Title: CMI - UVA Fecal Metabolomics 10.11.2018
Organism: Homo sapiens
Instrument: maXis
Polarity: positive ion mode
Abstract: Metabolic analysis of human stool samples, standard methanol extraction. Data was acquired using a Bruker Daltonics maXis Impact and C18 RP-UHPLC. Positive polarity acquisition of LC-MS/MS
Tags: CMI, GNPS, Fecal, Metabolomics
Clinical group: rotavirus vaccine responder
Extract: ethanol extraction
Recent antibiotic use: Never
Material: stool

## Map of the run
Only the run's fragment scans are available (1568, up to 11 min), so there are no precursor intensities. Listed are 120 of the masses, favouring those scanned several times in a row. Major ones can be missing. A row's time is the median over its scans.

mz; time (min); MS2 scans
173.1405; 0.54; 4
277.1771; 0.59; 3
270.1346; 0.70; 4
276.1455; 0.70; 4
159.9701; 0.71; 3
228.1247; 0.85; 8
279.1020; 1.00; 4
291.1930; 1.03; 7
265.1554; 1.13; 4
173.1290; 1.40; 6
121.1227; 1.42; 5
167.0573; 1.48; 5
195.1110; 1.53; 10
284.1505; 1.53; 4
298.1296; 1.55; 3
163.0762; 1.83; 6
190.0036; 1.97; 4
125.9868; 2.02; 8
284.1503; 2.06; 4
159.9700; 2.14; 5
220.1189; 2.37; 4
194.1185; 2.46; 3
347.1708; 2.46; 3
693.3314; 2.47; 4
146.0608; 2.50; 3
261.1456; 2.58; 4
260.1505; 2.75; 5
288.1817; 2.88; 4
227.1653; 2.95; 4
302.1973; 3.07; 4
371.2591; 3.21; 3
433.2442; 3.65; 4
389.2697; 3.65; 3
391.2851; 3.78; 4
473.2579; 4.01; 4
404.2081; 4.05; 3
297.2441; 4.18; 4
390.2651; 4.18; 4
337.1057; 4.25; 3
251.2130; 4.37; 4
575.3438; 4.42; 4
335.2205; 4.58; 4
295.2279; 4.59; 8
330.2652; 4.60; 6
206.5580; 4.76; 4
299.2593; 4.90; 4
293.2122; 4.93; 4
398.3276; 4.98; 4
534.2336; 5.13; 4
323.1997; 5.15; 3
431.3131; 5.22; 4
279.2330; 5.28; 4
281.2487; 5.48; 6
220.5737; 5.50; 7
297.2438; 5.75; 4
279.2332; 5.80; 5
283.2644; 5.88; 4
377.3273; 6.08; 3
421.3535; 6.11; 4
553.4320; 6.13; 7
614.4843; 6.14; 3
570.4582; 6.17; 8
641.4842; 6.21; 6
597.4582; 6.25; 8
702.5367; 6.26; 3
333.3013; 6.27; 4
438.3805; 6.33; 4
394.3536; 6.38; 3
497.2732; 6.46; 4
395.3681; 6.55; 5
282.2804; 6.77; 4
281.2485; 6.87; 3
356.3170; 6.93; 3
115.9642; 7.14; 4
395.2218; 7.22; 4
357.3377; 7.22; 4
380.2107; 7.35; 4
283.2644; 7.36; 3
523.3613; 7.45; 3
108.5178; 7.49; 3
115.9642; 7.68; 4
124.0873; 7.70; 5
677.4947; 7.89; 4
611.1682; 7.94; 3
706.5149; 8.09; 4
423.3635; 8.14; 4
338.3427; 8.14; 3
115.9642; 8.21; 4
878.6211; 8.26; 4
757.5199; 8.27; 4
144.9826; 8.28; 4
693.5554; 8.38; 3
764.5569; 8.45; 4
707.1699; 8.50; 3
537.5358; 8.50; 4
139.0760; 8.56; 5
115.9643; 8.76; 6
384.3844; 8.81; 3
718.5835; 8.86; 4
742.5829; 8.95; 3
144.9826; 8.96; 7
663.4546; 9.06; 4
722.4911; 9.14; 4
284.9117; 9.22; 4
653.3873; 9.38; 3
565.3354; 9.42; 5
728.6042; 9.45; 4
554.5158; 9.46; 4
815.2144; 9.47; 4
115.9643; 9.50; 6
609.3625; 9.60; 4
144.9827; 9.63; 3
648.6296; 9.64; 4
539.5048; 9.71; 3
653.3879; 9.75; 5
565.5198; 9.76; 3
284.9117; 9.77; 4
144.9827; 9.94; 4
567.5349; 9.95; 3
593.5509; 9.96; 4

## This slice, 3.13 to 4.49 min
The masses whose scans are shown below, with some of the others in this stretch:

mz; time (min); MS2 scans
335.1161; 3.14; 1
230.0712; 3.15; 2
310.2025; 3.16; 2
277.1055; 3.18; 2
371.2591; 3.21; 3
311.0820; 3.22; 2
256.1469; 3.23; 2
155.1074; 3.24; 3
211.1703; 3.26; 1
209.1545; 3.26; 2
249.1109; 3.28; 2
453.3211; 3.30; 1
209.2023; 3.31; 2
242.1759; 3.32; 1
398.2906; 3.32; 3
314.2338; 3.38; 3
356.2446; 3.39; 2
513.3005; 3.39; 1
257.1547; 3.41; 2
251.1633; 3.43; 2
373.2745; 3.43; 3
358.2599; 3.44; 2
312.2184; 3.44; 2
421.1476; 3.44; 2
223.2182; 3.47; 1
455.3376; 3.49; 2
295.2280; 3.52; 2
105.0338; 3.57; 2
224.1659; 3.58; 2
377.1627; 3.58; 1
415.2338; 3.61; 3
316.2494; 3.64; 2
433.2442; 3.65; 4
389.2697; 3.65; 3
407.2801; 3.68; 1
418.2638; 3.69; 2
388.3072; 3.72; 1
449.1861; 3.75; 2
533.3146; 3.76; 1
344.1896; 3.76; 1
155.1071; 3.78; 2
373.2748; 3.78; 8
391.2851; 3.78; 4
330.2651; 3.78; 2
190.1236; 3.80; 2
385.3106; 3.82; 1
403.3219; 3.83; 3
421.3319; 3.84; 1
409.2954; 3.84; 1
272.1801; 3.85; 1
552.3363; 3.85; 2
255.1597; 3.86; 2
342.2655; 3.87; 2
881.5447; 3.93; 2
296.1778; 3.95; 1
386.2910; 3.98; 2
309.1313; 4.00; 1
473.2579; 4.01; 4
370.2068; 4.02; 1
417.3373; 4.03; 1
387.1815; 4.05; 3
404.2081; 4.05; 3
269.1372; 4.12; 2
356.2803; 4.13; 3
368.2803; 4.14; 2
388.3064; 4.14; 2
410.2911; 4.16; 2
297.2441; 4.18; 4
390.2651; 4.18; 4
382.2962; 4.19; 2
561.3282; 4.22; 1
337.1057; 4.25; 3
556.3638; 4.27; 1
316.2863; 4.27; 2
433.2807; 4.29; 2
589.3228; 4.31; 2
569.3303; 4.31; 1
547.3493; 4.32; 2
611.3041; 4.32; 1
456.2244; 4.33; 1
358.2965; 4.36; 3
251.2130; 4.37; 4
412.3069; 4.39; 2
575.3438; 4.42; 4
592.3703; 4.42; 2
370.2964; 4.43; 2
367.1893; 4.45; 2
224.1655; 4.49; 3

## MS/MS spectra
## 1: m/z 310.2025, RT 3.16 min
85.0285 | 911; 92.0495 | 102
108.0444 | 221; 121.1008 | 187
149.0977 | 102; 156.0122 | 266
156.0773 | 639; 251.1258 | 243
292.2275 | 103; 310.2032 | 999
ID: Tentatively the lipid CAR 10:3 (C17H27NO4, [M+H]+).
Peak assignments:
- 310.2032 precursor
- 121.1008 C9H13+
- 108.0444 C6H6NO+
- 92.0495 C6H6N+
- 85.0285 C4H5O2+

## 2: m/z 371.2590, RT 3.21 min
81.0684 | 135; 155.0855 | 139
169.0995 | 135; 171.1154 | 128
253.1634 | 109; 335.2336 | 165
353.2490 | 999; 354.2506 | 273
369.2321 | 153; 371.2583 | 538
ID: Composition C24H35O3+; not identified further.

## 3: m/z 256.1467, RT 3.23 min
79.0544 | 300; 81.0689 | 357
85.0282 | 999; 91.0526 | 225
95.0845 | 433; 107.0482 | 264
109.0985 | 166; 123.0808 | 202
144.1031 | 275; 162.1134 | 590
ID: Small ions: 79.0544 C6H7+.

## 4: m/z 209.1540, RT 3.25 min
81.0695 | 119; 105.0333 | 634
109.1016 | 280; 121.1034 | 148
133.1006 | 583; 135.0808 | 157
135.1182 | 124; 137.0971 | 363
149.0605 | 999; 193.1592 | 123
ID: Ion C13H21O2+, likely [M+H]+ of C13H20O2; structure open.

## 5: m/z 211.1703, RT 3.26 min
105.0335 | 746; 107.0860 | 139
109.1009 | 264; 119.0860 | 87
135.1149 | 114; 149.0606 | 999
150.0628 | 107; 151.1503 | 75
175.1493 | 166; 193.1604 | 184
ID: Composition C13H23O2+; not identified further. This scan alone may not settle the call.

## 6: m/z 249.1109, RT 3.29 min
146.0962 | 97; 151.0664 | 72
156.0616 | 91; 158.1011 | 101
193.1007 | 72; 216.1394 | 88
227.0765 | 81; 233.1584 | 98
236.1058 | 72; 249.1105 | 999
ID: Ion formula probably C12H18NaO4+. This scan alone may not settle the call.

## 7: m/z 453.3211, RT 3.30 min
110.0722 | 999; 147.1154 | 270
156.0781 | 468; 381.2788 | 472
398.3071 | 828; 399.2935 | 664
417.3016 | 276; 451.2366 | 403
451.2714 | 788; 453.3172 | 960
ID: Losses from the precursor: 2 H2O to 417.3016.

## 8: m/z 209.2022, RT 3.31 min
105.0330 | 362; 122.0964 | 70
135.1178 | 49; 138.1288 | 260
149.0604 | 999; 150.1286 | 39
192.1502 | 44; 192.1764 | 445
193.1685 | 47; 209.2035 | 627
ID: Losses from the precursor: NH3 to 192.1764. Small ions: 138.1288 C9H16N+, 122.0964 C8H12N+.

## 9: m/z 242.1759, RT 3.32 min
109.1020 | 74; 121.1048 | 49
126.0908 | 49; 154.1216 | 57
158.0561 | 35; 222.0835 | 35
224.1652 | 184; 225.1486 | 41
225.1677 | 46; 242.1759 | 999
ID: Composition C13H24NO3+; not identified further.

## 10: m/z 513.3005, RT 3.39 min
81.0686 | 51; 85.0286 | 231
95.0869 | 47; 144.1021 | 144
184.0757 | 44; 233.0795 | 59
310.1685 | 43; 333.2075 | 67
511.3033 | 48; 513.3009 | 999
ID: Small ions: 85.0286 C4H5O2+.

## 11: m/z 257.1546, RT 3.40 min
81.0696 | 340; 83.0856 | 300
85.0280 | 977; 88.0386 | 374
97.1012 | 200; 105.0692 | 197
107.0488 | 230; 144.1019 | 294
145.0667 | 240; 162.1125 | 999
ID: Ion formula probably C17H21O2+. This scan alone may not settle the call.

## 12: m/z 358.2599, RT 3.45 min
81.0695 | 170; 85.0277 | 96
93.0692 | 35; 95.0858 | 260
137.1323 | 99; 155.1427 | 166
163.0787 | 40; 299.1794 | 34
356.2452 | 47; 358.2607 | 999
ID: Ion C19H36NO5+, likely [M+H]+ of C19H35NO5; structure open.
Peak assignments:
- 358.2607 precursor
- 155.1427 C10H19O+
- 137.1323 C10H17+
- 95.0858 C7H11+
- 85.0277 C4H5O2+
- 81.0695 C6H9+

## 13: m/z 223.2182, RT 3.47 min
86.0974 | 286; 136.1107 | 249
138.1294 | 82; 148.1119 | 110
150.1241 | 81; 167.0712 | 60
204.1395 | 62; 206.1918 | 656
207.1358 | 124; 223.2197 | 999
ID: Losses from the precursor: NH3 to 206.1918. Small ions: 86.0974 C5H12N+.

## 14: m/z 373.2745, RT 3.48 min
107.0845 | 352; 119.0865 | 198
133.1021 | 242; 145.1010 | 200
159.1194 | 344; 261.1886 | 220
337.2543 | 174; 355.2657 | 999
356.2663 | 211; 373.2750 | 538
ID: Composition C24H37O3+; not identified further.

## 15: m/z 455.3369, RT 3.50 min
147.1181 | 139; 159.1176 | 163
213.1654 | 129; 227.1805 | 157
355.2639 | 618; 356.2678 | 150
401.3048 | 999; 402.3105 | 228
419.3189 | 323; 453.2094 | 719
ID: Ion C26H47O6+, likely [M+H]+ of C26H46O6; structure open.
Chance of each structure for C26H46O6 [M+H]+:
- 27-Norcholestanehexol, CC(CCC(O)C(O)CO)C1CCC2C3C(O)CC4CC(O)CCC4(C)C3CC(O)C12C (26%)
- something else (74%)
Peak assignments:
- 419.3189 C26H43O4+
- 401.3048 C26H41O3+
- 355.2639 C24H35O2+
- 227.1805 C17H23+
- 213.1654 C16H21+
- 159.1176 C12H15+
- 147.1181 C11H15+

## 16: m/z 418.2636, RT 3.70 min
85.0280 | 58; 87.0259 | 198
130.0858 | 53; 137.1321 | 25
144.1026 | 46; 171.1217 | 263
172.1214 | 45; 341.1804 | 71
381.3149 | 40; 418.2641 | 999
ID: Small ions: 144.1026 C7H14NO2+, 137.1321 C10H17+, 85.0280 C4H5O2+. Tentative formulas, best first: C21H40NO5S+, score 0.45.

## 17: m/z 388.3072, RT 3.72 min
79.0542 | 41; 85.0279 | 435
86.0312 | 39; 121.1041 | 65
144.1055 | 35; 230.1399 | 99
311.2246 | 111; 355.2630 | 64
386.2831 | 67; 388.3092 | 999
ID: Ion formula probably C21H42NO5+.
Peak assignments:
- 388.3092 precursor
- 311.2246 C18H31O4+
- 230.1399 C11H20NO4+
- 85.0279 C4H5O2+
- 79.0542 C6H7+

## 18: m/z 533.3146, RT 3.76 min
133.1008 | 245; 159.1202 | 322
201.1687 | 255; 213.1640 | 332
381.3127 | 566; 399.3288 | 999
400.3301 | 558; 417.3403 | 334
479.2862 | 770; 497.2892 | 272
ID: Ion C27H49O8S+, likely [M+H]+ of C27H48O8S; structure open. Likely class: Steroids and steroid derivatives.
Peak assignments:
- 479.2862 C27H43O5S+
- 417.3403 C24H49O3S+
- 399.3288 C24H47O2S+
- 213.1640 C16H21+
- 201.1687 C12H25S+
- 159.1202 C9H19S+
- 133.1008 C10H13+

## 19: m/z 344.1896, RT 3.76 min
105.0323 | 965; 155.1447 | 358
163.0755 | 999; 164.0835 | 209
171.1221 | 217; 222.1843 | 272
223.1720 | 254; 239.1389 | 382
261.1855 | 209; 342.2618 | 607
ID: Unknown.

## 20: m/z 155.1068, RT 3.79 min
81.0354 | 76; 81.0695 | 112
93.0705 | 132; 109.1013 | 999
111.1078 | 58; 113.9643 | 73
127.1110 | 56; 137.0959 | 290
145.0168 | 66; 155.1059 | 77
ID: Ion C9H15O2+, likely [M+H]+ of C9H14O2; structure open. This scan alone may not settle the call.
Chance of each structure for C9H14O2 [M+H]+:
- 4-methyl-2-propan-2-yl-2,3-dihydropyran-6-one, CC1=CC(=O)OC(C(C)C)C1 (34%)
- 2-nonen-4-olide, CCCCCC1C=CC(=O)O1 (14%)
- 2-butan-2-yl-2,3-dihydropyran-6-one, CCC(C)C1CC=CC(=O)O1 (3%)
- 2-butyl-3-methyl-2H-furan-5-one, CCCCC1OC(=O)C=C1C (3%)
- 2-(3-methylcyclohexen-1-yl)acetic acid, CC1C=C(CC(=O)O)CCC1 (3%)
- something else (43%)
Peak assignments:
- 155.1059 precursor
- 137.0959 C9H13O+
- 109.1013 C8H13+
- 93.0705 C7H9+
- 81.0695 C6H9+

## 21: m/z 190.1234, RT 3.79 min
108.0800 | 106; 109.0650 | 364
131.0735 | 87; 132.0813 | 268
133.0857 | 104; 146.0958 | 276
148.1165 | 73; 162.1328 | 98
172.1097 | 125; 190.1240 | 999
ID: Composition C12H16NO+; not identified further.

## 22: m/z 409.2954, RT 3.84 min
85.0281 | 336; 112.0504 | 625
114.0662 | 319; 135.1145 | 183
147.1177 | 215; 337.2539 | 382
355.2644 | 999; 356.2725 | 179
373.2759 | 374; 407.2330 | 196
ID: Composition C24H41O5+; not identified further. Likely class: Steroids and steroid derivatives.
Chance of each structure for C24H40O5 [M+H]+:
- Muricholic acid, CC(CCC(=O)O)C1CCC2C3C(O)C(O)C4CC(O)CCC4(C)C3CCC12C (7%)
- 3a,7a,14a-(OH)3-5b-cholanic acid, CC(CCC(=O)O)C1CCC2(O)C3C(O)CC4CC(O)CCC4(C)C3CCC12C (5%)
- CC(CCC(=O)O)C1CCC2C3CCC4(O)CC(O)CCC4(C)C3CC(O)C12C (4%)
- cholic acid, CC(CCC(=O)O)C1CCC2C3C(O)CC4CC(O)CCC4(C)C3CC(O)C12C (3%)
- something else (81%)
Peak assignments:
- 373.2759 C24H37O3+
- 356.2725 C24H36O2+•
- 355.2644 C24H35O2+
- 337.2539 C24H33O+
- 147.1177 C11H15+
- 85.0281 C4H5O2+

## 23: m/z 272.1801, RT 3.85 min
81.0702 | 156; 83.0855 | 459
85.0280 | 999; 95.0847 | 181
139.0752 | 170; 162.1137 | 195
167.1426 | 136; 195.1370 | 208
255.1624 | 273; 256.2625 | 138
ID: Small ions: 83.0855 C6H11+, 81.0702 C6H9+.

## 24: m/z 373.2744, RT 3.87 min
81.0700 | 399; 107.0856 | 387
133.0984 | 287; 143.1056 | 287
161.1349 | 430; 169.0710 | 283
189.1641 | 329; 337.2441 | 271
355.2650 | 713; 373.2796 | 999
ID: Losses from the precursor: H2O to 355.2650. Small ions: 107.0856 C8H11+, 81.0700 C6H9+.

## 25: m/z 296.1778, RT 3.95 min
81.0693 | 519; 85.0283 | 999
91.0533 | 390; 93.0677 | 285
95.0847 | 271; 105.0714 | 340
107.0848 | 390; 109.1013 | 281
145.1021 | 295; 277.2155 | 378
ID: Small ions: 145.1021 C11H13+, 109.1013 C8H13+, 85.0283 C4H5O2+, 81.0693 C6H9+.

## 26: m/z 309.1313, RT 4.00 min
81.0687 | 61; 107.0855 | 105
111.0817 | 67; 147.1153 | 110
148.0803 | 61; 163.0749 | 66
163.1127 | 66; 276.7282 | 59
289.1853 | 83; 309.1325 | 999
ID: Ion formula probably C14H22NaO6+. This scan alone may not settle the call.

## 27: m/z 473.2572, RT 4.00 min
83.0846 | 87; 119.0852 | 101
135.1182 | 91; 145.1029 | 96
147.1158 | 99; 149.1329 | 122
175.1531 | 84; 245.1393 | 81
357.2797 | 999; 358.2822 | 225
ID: Composition C24H41O7S+; not identified further. This scan alone may not settle the call.

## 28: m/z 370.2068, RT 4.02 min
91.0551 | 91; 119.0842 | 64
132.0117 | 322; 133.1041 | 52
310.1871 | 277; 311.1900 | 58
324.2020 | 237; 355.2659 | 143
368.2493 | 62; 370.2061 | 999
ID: Ion formula probably C19H32NO4S+. This scan alone may not settle the call.

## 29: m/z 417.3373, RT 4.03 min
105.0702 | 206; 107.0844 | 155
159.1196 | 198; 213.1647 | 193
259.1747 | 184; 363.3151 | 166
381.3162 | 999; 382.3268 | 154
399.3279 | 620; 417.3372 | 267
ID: Composition C27H45O3+; not identified further.

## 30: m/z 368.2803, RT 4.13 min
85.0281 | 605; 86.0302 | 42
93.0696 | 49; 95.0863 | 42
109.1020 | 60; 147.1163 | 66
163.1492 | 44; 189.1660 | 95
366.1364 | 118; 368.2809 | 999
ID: acylcarnitine; CAR 14:2; C21H37NO4; [M+H]+. The chain is known only by its carbons and double bonds.
Peak assignments:
- 368.2809 precursor
- 163.1492 C12H19+
- 147.1163 C11H15+
- 109.1020 C8H13+
- 95.0863 C7H11+
- 93.0696 C7H9+
- 85.0281 C4H5O2+

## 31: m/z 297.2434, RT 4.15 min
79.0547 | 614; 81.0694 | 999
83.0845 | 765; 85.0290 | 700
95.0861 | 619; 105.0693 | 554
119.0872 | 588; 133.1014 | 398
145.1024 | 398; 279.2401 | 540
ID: Small ions: 95.0861 C7H11+, 85.0290 C4H5O2+, 81.0694 C6H9+, 79.0547 C6H7+.

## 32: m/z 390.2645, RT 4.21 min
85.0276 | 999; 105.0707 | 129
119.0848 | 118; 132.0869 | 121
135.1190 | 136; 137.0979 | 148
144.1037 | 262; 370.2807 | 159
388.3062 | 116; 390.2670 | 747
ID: Appears at about the same time as scan 30, and the two masses fit one molecule, C21H37NO4, as [M+H]+ there and [M+Na]+ here. From this scan alone: Ion formula probably C23H36NO4+.

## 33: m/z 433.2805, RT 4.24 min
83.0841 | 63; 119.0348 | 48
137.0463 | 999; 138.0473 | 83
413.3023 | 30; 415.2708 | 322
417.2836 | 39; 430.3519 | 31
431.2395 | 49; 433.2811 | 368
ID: Ion formula probably C23H37N4O4+.
Peak assignments:
- 433.2811 precursor
- 415.2708 C23H35N4O3+
- 137.0463 C5H5N4O+

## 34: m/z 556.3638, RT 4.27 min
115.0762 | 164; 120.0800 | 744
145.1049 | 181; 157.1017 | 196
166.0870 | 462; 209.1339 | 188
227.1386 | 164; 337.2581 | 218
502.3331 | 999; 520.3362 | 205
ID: Tentatively Phe-CA, CC(CCC(=O)NC(Cc1ccccc1)C(=O)O)C1CCC2C3C(O)CC4CC(O)CCC4(C)C3CC(O)C12C or a related isomer (C33H49NO6, [M+H]+).

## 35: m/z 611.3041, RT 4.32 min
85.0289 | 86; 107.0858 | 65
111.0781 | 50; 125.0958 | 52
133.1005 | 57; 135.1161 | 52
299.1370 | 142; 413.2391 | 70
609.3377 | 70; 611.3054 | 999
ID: Ion formula probably C29H48NaO12+. Another ion of the same compound would help confirm this.

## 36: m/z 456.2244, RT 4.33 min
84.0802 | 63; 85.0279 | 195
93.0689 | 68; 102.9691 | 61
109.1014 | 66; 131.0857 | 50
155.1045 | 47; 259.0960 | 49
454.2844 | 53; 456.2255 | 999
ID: Small ions: 131.0857 C10H11+, 109.1014 C8H13+, 85.0279 C4H5O2+, 84.0802 C5H10N+.

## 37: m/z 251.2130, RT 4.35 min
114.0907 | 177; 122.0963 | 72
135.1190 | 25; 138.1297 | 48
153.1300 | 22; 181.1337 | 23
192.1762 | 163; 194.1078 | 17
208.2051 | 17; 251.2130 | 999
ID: Ion C15H27N2O+, likely [M+H]+ of C15H26N2O; structure open. This scan alone may not settle the call.
Peak assignments:
- 251.2130 precursor
- 192.1762 C13H22N+
- 181.1337 C10H17N2O+
- 122.0963 C8H12N+
- 114.0907 C6H12NO+

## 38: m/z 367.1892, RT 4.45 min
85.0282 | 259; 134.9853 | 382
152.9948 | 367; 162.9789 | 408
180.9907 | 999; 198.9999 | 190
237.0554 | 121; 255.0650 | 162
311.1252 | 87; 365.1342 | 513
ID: Ion formula probably C16H32O7P+.
Chance of each structure for C16H31O7P [M+H]+:
- CCCCOC(=O)CC(C(=O)O)P(=O)(OCCCC)OCCCC (in silico) (11%)
- diethyl 2-dibutoxyphosphorylbutanedioate, CCCCOP(=O)(OCCCC)C(CC(=O)OCC)C(=O)OCC (6%)
- CCCCOC(=O)C(CC(=O)OCC)P(=O)(OCC)OCCCC (in silico) (3%)
- something else (80%)
Peak assignments:
- 311.1252 C12H24O7P+
- 255.0650 C8H16O7P+
- 198.9999 C4H8O7P+
- 180.9907 C4H6O6P+
- 162.9789 C4H4O5P+
- 152.9948 C3H6O5P+
- 134.9853 C3H4O4P+
- 85.0282 C4H5O2+

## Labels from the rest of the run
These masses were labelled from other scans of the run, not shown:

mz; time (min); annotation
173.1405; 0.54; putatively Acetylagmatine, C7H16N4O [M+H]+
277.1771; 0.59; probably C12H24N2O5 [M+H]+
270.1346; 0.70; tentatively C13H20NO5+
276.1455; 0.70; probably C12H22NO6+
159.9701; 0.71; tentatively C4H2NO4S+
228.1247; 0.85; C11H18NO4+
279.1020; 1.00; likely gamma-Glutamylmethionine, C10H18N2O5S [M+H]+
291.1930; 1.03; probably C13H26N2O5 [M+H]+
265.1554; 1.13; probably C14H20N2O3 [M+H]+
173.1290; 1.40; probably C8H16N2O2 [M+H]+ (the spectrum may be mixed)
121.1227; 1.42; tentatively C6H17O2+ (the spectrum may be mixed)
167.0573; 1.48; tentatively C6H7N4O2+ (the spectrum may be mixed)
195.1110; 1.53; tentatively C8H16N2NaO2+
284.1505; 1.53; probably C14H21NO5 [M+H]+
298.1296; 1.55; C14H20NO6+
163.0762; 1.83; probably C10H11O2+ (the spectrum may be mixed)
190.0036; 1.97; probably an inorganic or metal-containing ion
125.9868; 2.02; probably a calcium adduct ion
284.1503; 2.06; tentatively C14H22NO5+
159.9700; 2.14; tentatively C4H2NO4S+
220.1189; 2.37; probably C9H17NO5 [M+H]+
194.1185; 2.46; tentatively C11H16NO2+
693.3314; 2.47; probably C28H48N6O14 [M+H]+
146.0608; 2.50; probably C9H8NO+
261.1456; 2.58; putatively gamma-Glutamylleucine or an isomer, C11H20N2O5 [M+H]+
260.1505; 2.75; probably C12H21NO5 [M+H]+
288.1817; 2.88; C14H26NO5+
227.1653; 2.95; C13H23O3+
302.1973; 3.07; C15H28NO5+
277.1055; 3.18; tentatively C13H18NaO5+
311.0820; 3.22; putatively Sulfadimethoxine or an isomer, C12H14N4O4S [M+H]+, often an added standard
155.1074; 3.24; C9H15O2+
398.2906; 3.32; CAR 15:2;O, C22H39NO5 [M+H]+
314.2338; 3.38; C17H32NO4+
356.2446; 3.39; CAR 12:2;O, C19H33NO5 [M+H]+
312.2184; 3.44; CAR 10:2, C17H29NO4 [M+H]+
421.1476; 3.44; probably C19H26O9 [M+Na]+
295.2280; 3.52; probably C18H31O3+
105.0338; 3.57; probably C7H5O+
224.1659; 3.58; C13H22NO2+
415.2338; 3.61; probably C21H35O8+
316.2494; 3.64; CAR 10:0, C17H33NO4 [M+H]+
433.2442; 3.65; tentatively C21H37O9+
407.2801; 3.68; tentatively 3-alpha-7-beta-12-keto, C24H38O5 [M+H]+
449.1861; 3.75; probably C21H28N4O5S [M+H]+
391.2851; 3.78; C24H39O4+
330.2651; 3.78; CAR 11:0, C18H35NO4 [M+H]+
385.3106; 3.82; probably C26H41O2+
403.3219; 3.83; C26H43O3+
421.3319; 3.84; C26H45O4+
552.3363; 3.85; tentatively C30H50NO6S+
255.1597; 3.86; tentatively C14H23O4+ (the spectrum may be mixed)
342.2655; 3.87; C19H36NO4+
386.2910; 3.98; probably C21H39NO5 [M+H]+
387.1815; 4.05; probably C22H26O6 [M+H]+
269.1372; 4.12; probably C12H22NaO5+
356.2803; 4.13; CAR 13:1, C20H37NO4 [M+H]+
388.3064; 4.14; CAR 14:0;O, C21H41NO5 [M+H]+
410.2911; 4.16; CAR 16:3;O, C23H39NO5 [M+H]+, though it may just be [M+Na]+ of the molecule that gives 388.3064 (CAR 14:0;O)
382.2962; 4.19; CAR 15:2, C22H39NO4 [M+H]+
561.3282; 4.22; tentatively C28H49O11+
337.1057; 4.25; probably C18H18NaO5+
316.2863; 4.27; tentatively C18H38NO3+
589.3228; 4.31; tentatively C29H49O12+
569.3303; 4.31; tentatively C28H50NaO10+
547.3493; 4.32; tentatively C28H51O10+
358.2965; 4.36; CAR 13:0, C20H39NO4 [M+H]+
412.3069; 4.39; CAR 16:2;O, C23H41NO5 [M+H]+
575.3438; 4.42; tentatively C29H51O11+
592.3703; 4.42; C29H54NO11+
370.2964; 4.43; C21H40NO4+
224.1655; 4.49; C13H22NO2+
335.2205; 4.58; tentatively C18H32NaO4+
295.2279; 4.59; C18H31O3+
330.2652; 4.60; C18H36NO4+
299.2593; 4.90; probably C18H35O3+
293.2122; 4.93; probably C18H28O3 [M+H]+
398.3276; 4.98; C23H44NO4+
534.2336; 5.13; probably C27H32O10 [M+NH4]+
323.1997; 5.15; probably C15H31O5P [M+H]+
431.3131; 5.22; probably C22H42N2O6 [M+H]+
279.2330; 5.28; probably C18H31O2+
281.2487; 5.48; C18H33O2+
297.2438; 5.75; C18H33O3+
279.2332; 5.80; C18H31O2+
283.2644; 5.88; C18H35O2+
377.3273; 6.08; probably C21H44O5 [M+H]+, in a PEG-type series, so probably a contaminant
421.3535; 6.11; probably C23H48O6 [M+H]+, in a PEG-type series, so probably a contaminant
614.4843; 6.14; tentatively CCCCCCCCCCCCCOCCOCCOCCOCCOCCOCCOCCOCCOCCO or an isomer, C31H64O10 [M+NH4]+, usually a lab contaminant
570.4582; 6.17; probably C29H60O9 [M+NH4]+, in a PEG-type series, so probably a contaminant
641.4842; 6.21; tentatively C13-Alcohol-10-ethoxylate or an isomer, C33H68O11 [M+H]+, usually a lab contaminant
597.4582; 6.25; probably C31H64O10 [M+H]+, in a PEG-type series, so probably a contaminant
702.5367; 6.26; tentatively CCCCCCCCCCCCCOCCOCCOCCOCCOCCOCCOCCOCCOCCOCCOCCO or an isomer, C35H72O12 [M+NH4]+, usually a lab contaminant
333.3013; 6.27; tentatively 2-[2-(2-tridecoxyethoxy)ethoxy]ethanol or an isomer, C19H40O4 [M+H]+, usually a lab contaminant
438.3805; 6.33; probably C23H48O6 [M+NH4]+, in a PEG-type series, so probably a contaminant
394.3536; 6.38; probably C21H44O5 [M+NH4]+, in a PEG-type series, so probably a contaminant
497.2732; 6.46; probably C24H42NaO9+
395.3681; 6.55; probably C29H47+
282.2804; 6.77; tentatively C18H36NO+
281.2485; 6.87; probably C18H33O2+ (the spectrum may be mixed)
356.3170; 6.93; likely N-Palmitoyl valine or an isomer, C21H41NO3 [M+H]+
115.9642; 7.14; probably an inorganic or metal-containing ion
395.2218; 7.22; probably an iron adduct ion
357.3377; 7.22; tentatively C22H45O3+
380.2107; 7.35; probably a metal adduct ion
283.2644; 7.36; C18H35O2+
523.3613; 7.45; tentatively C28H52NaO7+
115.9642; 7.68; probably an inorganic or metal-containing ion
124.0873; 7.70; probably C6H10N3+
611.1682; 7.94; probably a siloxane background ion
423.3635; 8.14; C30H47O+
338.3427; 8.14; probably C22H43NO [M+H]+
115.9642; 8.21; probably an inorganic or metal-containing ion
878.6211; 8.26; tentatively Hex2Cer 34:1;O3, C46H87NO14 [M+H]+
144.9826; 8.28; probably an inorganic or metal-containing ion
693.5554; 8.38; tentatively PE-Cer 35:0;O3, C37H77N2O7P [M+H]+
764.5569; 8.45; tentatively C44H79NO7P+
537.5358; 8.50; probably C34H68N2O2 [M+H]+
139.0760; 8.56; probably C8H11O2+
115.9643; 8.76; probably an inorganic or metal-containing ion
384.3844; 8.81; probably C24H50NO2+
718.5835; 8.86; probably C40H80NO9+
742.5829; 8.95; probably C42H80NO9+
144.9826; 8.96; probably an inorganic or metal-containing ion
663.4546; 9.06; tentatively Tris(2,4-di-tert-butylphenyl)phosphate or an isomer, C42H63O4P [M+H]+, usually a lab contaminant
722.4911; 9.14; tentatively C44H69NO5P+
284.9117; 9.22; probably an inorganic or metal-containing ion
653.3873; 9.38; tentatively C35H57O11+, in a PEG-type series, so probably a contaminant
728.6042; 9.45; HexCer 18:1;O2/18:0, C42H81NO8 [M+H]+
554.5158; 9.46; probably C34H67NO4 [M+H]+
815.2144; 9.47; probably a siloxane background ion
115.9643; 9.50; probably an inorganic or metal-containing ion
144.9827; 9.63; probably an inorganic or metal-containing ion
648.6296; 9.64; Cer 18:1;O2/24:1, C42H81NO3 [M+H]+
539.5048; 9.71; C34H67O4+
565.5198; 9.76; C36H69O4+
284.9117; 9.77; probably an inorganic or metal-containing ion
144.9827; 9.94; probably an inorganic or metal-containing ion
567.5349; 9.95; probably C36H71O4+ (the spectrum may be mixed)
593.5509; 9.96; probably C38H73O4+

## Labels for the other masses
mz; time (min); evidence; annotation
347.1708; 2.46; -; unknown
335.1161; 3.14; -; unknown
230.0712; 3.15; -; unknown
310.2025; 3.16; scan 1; tentatively CAR 10:3, C17H27NO4 [M+H]+
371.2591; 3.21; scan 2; probably C24H35O3+
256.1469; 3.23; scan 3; unknown
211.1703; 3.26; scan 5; probably C13H23O2+
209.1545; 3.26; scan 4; probably C13H20O2 [M+H]+
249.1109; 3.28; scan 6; tentatively C12H18NaO4+
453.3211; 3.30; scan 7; unknown
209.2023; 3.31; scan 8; unknown
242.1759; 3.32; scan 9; probably C13H24NO3+
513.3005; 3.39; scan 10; unknown
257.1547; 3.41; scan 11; tentatively C17H21O2+
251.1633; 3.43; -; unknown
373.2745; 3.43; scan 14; probably C24H37O3+
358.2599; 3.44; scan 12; probably C19H35NO5 [M+H]+
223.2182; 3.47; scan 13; unknown
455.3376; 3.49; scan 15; probably C26H46O6 [M+H]+
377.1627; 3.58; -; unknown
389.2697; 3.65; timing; probably [M+H-H2O]+ of the molecule that gives 407.2801 (tentatively 3-alpha-7-beta-12-keto)
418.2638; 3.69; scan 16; unknown
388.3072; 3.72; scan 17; tentatively C21H42NO5+
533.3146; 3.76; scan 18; probably C27H48O8S [M+H]+
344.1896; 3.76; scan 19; unknown
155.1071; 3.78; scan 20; probably C9H14O2 [M+H]+
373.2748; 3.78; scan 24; unknown
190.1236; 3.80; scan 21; probably C12H16NO+
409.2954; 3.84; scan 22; C24H41O5+
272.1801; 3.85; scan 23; unknown
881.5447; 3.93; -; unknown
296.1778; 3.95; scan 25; unknown
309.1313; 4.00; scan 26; tentatively C14H22NaO6+
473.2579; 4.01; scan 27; probably C24H41O7S+
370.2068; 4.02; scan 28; tentatively C19H32NO4S+
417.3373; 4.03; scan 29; probably C27H45O3+
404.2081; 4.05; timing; probably [M+NH4]+ of the molecule that gives 387.1815 (C22H26O6)
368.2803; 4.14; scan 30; CAR 14:2, C21H37NO4 [M+H]+
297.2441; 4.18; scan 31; unknown
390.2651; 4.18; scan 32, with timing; tentatively C23H36NO4+, though it may just be [M+Na]+ of the molecule that gives 368.2803 (CAR 14:2)
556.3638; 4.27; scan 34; tentatively Phe-CA or an isomer, C33H49NO6 [M+H]+
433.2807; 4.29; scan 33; tentatively C23H37N4O4+
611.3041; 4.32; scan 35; tentatively C29H48NaO12+
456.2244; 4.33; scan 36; unknown
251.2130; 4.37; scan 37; probably C15H26N2O [M+H]+
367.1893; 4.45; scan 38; tentatively C16H32O7P+
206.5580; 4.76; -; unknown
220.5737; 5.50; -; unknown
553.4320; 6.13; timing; probably [M+H]+ of the molecule that gives 570.4582 (C29H60O9), in a PEG-type series, so probably a contaminant
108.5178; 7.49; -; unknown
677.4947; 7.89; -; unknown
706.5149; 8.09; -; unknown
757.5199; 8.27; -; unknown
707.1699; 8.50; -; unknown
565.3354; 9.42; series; probably an ethoxylated polymer, one of a series 44.026 Da apart in neutral mass
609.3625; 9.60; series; probably an ethoxylated polymer, one of a series 44.026 Da apart in neutral mass
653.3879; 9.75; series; probably an ethoxylated polymer, one of a series 44.026 Da apart in neutral mass

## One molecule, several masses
- At 3.68 min, 2 masses probably come from one molecule, tentatively 3-alpha-7-beta-12-keto (C24H38O5): 407.2801 [M+H]+ and 389.2697 [M+H-H2O]+.
- At 4.05 min, 2 masses probably come from one molecule, C22H26O6: 387.1815 [M+H]+ and 404.2081 [M+NH4]+.
- At 6.17 min, 2 masses probably come from one molecule, C29H60O9, in a PEG-type series, so probably a contaminant: 570.4582 [M+NH4]+ and 553.4320 [M+H]+.